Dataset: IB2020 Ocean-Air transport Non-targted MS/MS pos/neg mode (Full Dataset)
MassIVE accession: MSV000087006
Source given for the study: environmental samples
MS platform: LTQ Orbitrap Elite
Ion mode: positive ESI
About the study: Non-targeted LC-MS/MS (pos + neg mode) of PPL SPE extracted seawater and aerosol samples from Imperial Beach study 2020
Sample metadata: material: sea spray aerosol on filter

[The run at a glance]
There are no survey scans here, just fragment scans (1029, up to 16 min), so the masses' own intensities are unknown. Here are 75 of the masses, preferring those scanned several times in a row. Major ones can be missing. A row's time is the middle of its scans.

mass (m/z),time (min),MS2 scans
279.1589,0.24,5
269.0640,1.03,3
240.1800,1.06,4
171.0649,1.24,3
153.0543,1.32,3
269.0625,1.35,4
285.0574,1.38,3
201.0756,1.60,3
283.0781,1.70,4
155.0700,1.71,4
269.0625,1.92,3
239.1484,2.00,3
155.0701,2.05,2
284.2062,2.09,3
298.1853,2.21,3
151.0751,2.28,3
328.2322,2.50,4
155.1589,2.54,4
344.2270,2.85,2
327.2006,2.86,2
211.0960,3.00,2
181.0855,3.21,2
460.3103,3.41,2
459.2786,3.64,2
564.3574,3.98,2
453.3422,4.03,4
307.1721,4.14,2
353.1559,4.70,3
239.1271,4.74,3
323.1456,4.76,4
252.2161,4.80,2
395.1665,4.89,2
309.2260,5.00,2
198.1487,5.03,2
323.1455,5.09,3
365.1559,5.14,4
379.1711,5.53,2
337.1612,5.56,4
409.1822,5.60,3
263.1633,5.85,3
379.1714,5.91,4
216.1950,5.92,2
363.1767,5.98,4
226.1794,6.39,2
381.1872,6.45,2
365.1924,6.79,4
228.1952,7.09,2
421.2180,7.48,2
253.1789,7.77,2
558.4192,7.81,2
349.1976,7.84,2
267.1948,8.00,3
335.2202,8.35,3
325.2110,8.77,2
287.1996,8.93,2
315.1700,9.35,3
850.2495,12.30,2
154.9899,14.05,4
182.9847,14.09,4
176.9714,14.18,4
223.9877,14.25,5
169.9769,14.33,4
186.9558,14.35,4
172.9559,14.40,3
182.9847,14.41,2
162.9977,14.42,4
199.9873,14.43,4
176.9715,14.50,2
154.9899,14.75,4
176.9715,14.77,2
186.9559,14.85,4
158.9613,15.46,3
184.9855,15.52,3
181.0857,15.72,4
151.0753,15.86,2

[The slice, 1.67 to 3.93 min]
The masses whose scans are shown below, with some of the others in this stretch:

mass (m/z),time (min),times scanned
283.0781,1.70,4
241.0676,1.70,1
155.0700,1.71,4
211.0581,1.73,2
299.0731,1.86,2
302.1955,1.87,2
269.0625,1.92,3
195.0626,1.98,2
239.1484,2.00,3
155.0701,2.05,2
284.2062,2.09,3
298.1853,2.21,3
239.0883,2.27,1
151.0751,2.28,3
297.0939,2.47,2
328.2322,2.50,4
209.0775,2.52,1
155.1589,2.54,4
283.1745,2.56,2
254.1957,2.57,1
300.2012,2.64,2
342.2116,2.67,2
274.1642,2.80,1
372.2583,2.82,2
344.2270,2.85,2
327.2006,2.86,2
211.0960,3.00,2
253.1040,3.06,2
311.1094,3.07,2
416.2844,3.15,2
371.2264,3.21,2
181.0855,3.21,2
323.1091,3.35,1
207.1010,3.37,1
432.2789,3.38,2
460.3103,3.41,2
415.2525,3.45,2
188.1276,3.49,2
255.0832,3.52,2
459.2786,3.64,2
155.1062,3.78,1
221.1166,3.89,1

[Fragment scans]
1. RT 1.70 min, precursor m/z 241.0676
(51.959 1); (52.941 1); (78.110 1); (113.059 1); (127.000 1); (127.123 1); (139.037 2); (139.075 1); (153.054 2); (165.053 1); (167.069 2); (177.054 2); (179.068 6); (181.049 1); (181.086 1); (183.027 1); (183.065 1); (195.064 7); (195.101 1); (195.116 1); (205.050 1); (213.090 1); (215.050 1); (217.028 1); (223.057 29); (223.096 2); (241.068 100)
Ion C9H14NaO6+, likely [M+Na]+ of C9H14O6; structure open. Confidence 0.93.
Peak formulas, by exact mass: 153.054 C8H9O3+ | 167.069 C9H11O3+ | 179.068 C8H12NaO3+ | 181.049 C9H9O4+ | 223.057 C9H12NaO5+ | 241.068 precursor

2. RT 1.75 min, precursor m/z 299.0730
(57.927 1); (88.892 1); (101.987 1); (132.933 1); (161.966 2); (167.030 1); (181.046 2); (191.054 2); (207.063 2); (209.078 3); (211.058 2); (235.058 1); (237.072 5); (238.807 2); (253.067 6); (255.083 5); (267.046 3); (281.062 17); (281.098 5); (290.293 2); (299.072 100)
Ion C11H16NaO8+, likely [M+Na]+ of C11H16O8; structure open. Confidence 0.94.
Peak formulas, by exact mass: 167.030 C6H8NaO4+ | 181.046 C7H10NaO4+ | 191.054 C7H11O6+ | 209.078 C9H14NaO4+ | 235.058 C10H12NaO5+ | 237.072 C10H14NaO5+ | 253.067 C10H14NaO6+ | 255.083 C10H16NaO6+ | 267.046 C10H12NaO7+ | 281.062 C11H14NaO7+ | 299.072 precursor

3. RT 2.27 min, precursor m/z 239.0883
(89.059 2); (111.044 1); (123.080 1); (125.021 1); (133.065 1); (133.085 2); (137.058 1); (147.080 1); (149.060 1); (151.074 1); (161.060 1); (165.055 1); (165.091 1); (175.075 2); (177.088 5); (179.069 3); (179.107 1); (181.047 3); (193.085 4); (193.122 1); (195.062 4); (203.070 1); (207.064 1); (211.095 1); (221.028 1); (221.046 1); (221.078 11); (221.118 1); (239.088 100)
Ion C10H16NaO5+, likely [M+Na]+ of C10H16O5; structure open. Confidence 0.98.
Peak formulas, by exact mass: 89.059 C4H9O2+ | 111.044 C6H7O2+ | 123.080 C8H11O+ | 125.021 C4H6NaO3+ | 133.065 C9H9O+ | 133.085 C6H13O3+ | 147.080 C10H11O+ | 149.060 C9H9O2+ | 151.074 C9H11O2+ | 161.060 C10H9O2+ | 165.055 C9H9O3+ | 165.091 C10H13O2+ | 177.088 C9H14NaO2+ | 179.069 C10H11O3+ | 181.047 C7H10NaO4+ | 195.062 C8H12NaO4+ | 221.078 C10H14NaO4+ | 239.088 precursor

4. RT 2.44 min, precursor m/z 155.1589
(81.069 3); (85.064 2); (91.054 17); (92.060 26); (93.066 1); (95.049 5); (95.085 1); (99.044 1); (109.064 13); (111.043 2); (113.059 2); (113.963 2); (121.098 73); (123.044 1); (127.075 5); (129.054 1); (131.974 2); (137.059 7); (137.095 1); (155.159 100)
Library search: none. Formula: undetermined.

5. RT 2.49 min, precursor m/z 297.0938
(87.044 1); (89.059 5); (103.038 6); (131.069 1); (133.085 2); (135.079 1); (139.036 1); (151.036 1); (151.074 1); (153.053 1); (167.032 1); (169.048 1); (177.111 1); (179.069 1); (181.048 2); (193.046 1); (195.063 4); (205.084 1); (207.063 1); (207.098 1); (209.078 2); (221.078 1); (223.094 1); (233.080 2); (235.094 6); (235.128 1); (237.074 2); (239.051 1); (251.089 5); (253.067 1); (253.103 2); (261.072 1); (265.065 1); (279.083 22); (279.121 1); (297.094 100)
Ion C12H18NaO7+, likely [M+Na]+ of C12H18O7; structure open. Confidence 0.88.
Peak formulas, by exact mass: 87.044 C4H7O2+ | 89.059 C4H9O2+ | 103.038 C4H7O3+ | 131.069 C6H11O3+ | 133.085 C6H13O3+ | 195.063 C8H12NaO4+ | 207.063 C9H12NaO4+ | 207.098 C10H16NaO3+ | 209.078 C9H14NaO4+ | 235.094 C11H16NaO4+ | 239.051 C9H12NaO6+ | 253.067 C10H14NaO6+ | 253.103 C11H18NaO5+ | 279.083 C12H16NaO6+ | 297.094 precursor

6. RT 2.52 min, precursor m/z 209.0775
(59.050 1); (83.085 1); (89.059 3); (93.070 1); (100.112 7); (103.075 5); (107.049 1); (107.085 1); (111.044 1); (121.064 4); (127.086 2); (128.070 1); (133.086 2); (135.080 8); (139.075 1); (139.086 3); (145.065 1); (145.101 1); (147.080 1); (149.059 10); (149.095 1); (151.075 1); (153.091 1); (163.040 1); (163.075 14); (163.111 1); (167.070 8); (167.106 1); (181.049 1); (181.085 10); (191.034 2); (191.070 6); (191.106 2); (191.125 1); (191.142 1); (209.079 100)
Tentative composition C9H14NaO4+. Another ion of the same compound would help confirm this.

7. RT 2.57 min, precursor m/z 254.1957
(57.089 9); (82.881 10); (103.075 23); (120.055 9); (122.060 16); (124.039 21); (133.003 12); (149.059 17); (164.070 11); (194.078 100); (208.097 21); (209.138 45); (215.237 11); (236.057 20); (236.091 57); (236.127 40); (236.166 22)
Tentative composition C11H28NO5+. This scan alone may not settle the call.

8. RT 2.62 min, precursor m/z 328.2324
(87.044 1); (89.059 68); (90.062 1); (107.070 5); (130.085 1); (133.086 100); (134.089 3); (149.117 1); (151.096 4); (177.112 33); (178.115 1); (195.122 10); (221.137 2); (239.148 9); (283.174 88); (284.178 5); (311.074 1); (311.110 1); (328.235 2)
[M+NH4]+ of C14H30O7; best candidate, uncertain: CCOCCOCCOCCOCCOCCOCCO. Confidence 0.63.
Possible structures for C14H30O7 [M+NH4]+ (probability): CCOCCOCCOCCOCCOCCOCCO, p=0.63 | something else, p=0.37
Peak formulas, by exact mass: 89.059 C4H9O2+ | 107.070 C4H11O3+ | 133.086 C6H13O3+ | 151.096 C6H15O4+ | 177.112 C8H17O4+ | 195.122 C8H19O5+ | 239.148 C10H23O6+ | 283.174 C12H27O7+ | 328.235 precursor

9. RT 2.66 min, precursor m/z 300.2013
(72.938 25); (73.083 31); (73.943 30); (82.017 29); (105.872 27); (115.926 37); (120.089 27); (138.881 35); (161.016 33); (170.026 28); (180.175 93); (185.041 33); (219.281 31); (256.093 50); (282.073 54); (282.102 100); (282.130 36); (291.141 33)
Tentative composition C12H30NO7+. This scan alone may not settle the call.

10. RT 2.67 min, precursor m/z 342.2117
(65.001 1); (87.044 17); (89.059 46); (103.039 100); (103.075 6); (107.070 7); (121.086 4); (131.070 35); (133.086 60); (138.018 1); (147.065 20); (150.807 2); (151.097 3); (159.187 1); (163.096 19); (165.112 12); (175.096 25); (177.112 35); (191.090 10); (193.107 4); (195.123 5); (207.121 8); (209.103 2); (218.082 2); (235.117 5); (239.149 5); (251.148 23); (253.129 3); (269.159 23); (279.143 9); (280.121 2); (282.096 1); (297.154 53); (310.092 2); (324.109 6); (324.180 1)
Tentatively CCOC(=O)COCCOCCOCCOCCOCCO or a related isomer (C14H28O8, [M+NH4]+). Confidence 0.51.
Possible structures for C14H28O8 [M+NH4]+ (probability): CCOC(=O)COCCOCCOCCOCCOCCO, p=0.42 | something else, p=0.58
Peak formulas, by exact mass: 87.044 C4H7O2+ | 89.059 C4H9O2+ | 103.039 C4H7O3+ | 103.075 C5H11O2+ | 107.070 C4H11O3+ | 131.070 C6H11O3+ | 133.086 C6H13O3+ | 147.065 C6H11O4+ | 163.096 C7H15O4+ | 165.112 C7H17O4+ | 175.096 C8H15O4+ | 177.112 C8H17O4+ | 193.107 C8H17O5+ | 195.123 C8H19O5+ | 251.148 C11H23O6+ | 269.159 C11H25O7+ | 279.143 C12H23O7+ | 297.154 C12H25O8+

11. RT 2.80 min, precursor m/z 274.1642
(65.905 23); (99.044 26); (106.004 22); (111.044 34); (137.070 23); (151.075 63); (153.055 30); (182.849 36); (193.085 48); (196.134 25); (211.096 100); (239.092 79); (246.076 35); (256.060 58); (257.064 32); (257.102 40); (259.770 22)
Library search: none. Formula: undetermined. Fragments with one fitting formula: 137.070 C7H9N2O+, 111.044 C6H7O2+, 99.044 C5H7O2+.

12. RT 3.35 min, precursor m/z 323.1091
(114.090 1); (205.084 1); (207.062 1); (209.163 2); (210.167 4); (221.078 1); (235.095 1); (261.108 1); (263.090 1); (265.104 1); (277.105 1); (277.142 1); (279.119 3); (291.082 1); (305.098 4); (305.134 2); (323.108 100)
Ion C14H20NaO7+, likely [M+Na]+ of C14H20O7; structure open. Confidence 0.94.
Peak formulas, by exact mass: 205.084 C12H13O3+ | 207.062 C9H12NaO4+ | 221.078 C10H14NaO4+ | 235.095 C13H15O4+ | 261.108 C13H18NaO4+ | 263.090 C14H15O5+ | 265.104 C12H18NaO5+ | 279.119 C13H20NaO5+ | 305.098 C14H18NaO6+ | 323.108 precursor

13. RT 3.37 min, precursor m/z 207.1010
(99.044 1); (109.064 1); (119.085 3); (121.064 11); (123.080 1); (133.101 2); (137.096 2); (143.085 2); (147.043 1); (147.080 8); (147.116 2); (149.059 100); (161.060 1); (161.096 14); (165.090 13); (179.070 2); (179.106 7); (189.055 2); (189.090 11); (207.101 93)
Composition C12H15O3+; not identified further. Confidence 0.99.
Peak formulas, by exact mass: 121.064 C8H9O+ | 147.080 C10H11O+ | 149.059 C9H9O2+ | 161.096 C11H13O+ | 165.090 C10H13O2+ | 179.106 C11H15O2+ | 189.090 C12H13O2+ | 207.101 precursor

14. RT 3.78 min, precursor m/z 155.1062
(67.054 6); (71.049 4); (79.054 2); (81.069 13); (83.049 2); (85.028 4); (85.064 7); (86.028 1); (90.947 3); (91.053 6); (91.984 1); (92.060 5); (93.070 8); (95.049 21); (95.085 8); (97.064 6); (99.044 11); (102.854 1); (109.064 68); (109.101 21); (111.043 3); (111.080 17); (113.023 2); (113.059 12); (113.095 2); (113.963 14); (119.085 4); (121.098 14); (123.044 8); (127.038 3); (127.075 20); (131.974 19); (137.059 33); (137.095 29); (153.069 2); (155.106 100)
Composition C9H15O2+; not identified further. Confidence 0.99.
Peak formulas, by exact mass: 67.054 C5H7+ | 71.049 C4H7O+ | 81.069 C6H9+ | 85.028 C4H5O2+ | 85.064 C5H9O+ | 91.053 C7H7+ | 93.070 C7H9+ | 95.049 C6H7O+ | 95.085 C7H11+ | 97.064 C6H9O+ | 99.044 C5H7O2+ | 109.064 C7H9O+ | 109.101 C8H13+ | 111.043 C6H7O2+ | 111.080 C7H11O+ | 113.059 C6H9O2+ | 119.085 C9H11+ | 127.075 C7H11O2+ | 137.095 C9H13O+ | 155.106 precursor

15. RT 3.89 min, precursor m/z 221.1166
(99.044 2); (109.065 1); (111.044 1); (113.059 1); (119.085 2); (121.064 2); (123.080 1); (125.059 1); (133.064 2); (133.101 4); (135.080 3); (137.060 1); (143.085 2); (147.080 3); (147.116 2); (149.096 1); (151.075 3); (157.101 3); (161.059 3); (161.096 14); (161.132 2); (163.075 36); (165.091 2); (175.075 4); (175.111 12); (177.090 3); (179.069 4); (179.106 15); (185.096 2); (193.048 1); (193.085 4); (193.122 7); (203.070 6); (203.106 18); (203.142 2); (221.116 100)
Level 3: related to the [M+H-H2O]+ ion of Gamma-CEHC, Cc1c(O)cc2c(c1C)OC(C)(CCC(=O)O)CC2, with -C2H2 (-26.0157 Da). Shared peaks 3, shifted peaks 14. Ion formula C13H17O3+. The formula is firmer than the structure.
Peak formulas, by exact mass: 109.065 C7H9O+ | 111.044 C6H7O2+ | 113.059 C6H9O2+ | 125.059 C7H9O2+ | 133.064 C9H9O+ | 135.080 C9H11O+ | 137.060 C8H9O2+ | 147.080 C10H11O+ | 149.096 C10H13O+ | 151.075 C9H11O2+ | 161.059 C10H9O2+ | 161.096 C11H13O+ | 163.075 C10H11O2+ | 165.091 C10H13O2+ | 175.075 C11H11O2+ | 175.111 C12H15O+ | 177.090 C11H13O2+ | 179.069 C10H11O3+ | 179.106 C11H15O2+ | 185.096 C13H13O+ | 193.085 C11H13O3+ | 193.122 C12H17O2+ | 203.106 C13H15O2+ | 221.116 precursor

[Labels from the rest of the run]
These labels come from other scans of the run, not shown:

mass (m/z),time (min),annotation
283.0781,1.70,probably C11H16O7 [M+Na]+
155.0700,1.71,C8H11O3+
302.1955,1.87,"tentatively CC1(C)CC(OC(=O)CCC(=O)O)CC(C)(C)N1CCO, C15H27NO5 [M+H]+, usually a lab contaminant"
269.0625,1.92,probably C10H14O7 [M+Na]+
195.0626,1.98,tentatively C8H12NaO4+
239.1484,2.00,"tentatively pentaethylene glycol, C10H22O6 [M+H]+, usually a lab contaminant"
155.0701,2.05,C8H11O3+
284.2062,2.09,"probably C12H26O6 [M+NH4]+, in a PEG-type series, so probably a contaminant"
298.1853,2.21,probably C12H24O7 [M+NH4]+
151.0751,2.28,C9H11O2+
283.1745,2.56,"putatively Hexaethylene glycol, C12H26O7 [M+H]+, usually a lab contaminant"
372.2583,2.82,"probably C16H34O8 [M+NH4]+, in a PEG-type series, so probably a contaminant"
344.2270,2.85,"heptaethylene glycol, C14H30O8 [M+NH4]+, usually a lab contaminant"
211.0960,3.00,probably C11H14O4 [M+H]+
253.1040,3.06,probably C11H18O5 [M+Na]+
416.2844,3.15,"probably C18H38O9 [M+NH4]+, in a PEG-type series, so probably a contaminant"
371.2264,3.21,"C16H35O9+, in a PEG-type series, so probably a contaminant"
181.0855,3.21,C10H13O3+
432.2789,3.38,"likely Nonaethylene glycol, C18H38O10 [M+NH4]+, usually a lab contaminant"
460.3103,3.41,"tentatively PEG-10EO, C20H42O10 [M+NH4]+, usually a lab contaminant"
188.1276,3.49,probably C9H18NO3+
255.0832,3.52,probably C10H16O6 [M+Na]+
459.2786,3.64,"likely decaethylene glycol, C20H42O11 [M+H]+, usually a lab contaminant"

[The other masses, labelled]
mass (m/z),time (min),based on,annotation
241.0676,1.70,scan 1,probably C9H14O6 [M+Na]+
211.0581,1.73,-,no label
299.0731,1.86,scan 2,probably C11H16O8 [M+Na]+
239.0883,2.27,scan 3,probably C10H16O5 [M+Na]+
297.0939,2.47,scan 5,probably C12H18O7 [M+Na]+
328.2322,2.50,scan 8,"tentatively CCOCCOCCOCCOCCOCCOCCO, C14H30O7 [M+NH4]+, usually a lab contaminant"
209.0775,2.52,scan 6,tentatively C9H14NaO4+
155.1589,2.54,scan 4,no label
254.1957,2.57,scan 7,tentatively C11H28NO5+
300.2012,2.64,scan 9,tentatively C12H30NO7+
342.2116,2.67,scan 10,"tentatively CCOC(=O)COCCOCCOCCOCCOCCO or an isomer, C14H28O8 [M+NH4]+, usually a lab contaminant"
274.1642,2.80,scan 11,no label
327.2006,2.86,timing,"probably [M+H]+ of the molecule that gives 344.2270 (heptaethylene glycol), usually a lab contaminant"
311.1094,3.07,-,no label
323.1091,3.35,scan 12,probably C14H20O7 [M+Na]+
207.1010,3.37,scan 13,C12H15O3+
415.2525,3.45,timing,"probably [M+H]+ of the molecule that gives 432.2789 (likely Nonaethylene glycol), usually a lab contaminant"
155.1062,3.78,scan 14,C9H15O2+
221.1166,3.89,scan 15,C13H17O3+

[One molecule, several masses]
- At 2.85 min, 2 masses probably come from one molecule, heptaethylene glycol (C14H30O8), usually a lab contaminant: 344.2270 [M+NH4]+ and 327.2006 [M+H]+.
- At 3.38 min, 2 masses probably come from one molecule, likely Nonaethylene glycol (C18H38O10), usually a lab contaminant: 432.2789 [M+NH4]+ and 415.2525 [M+H]+.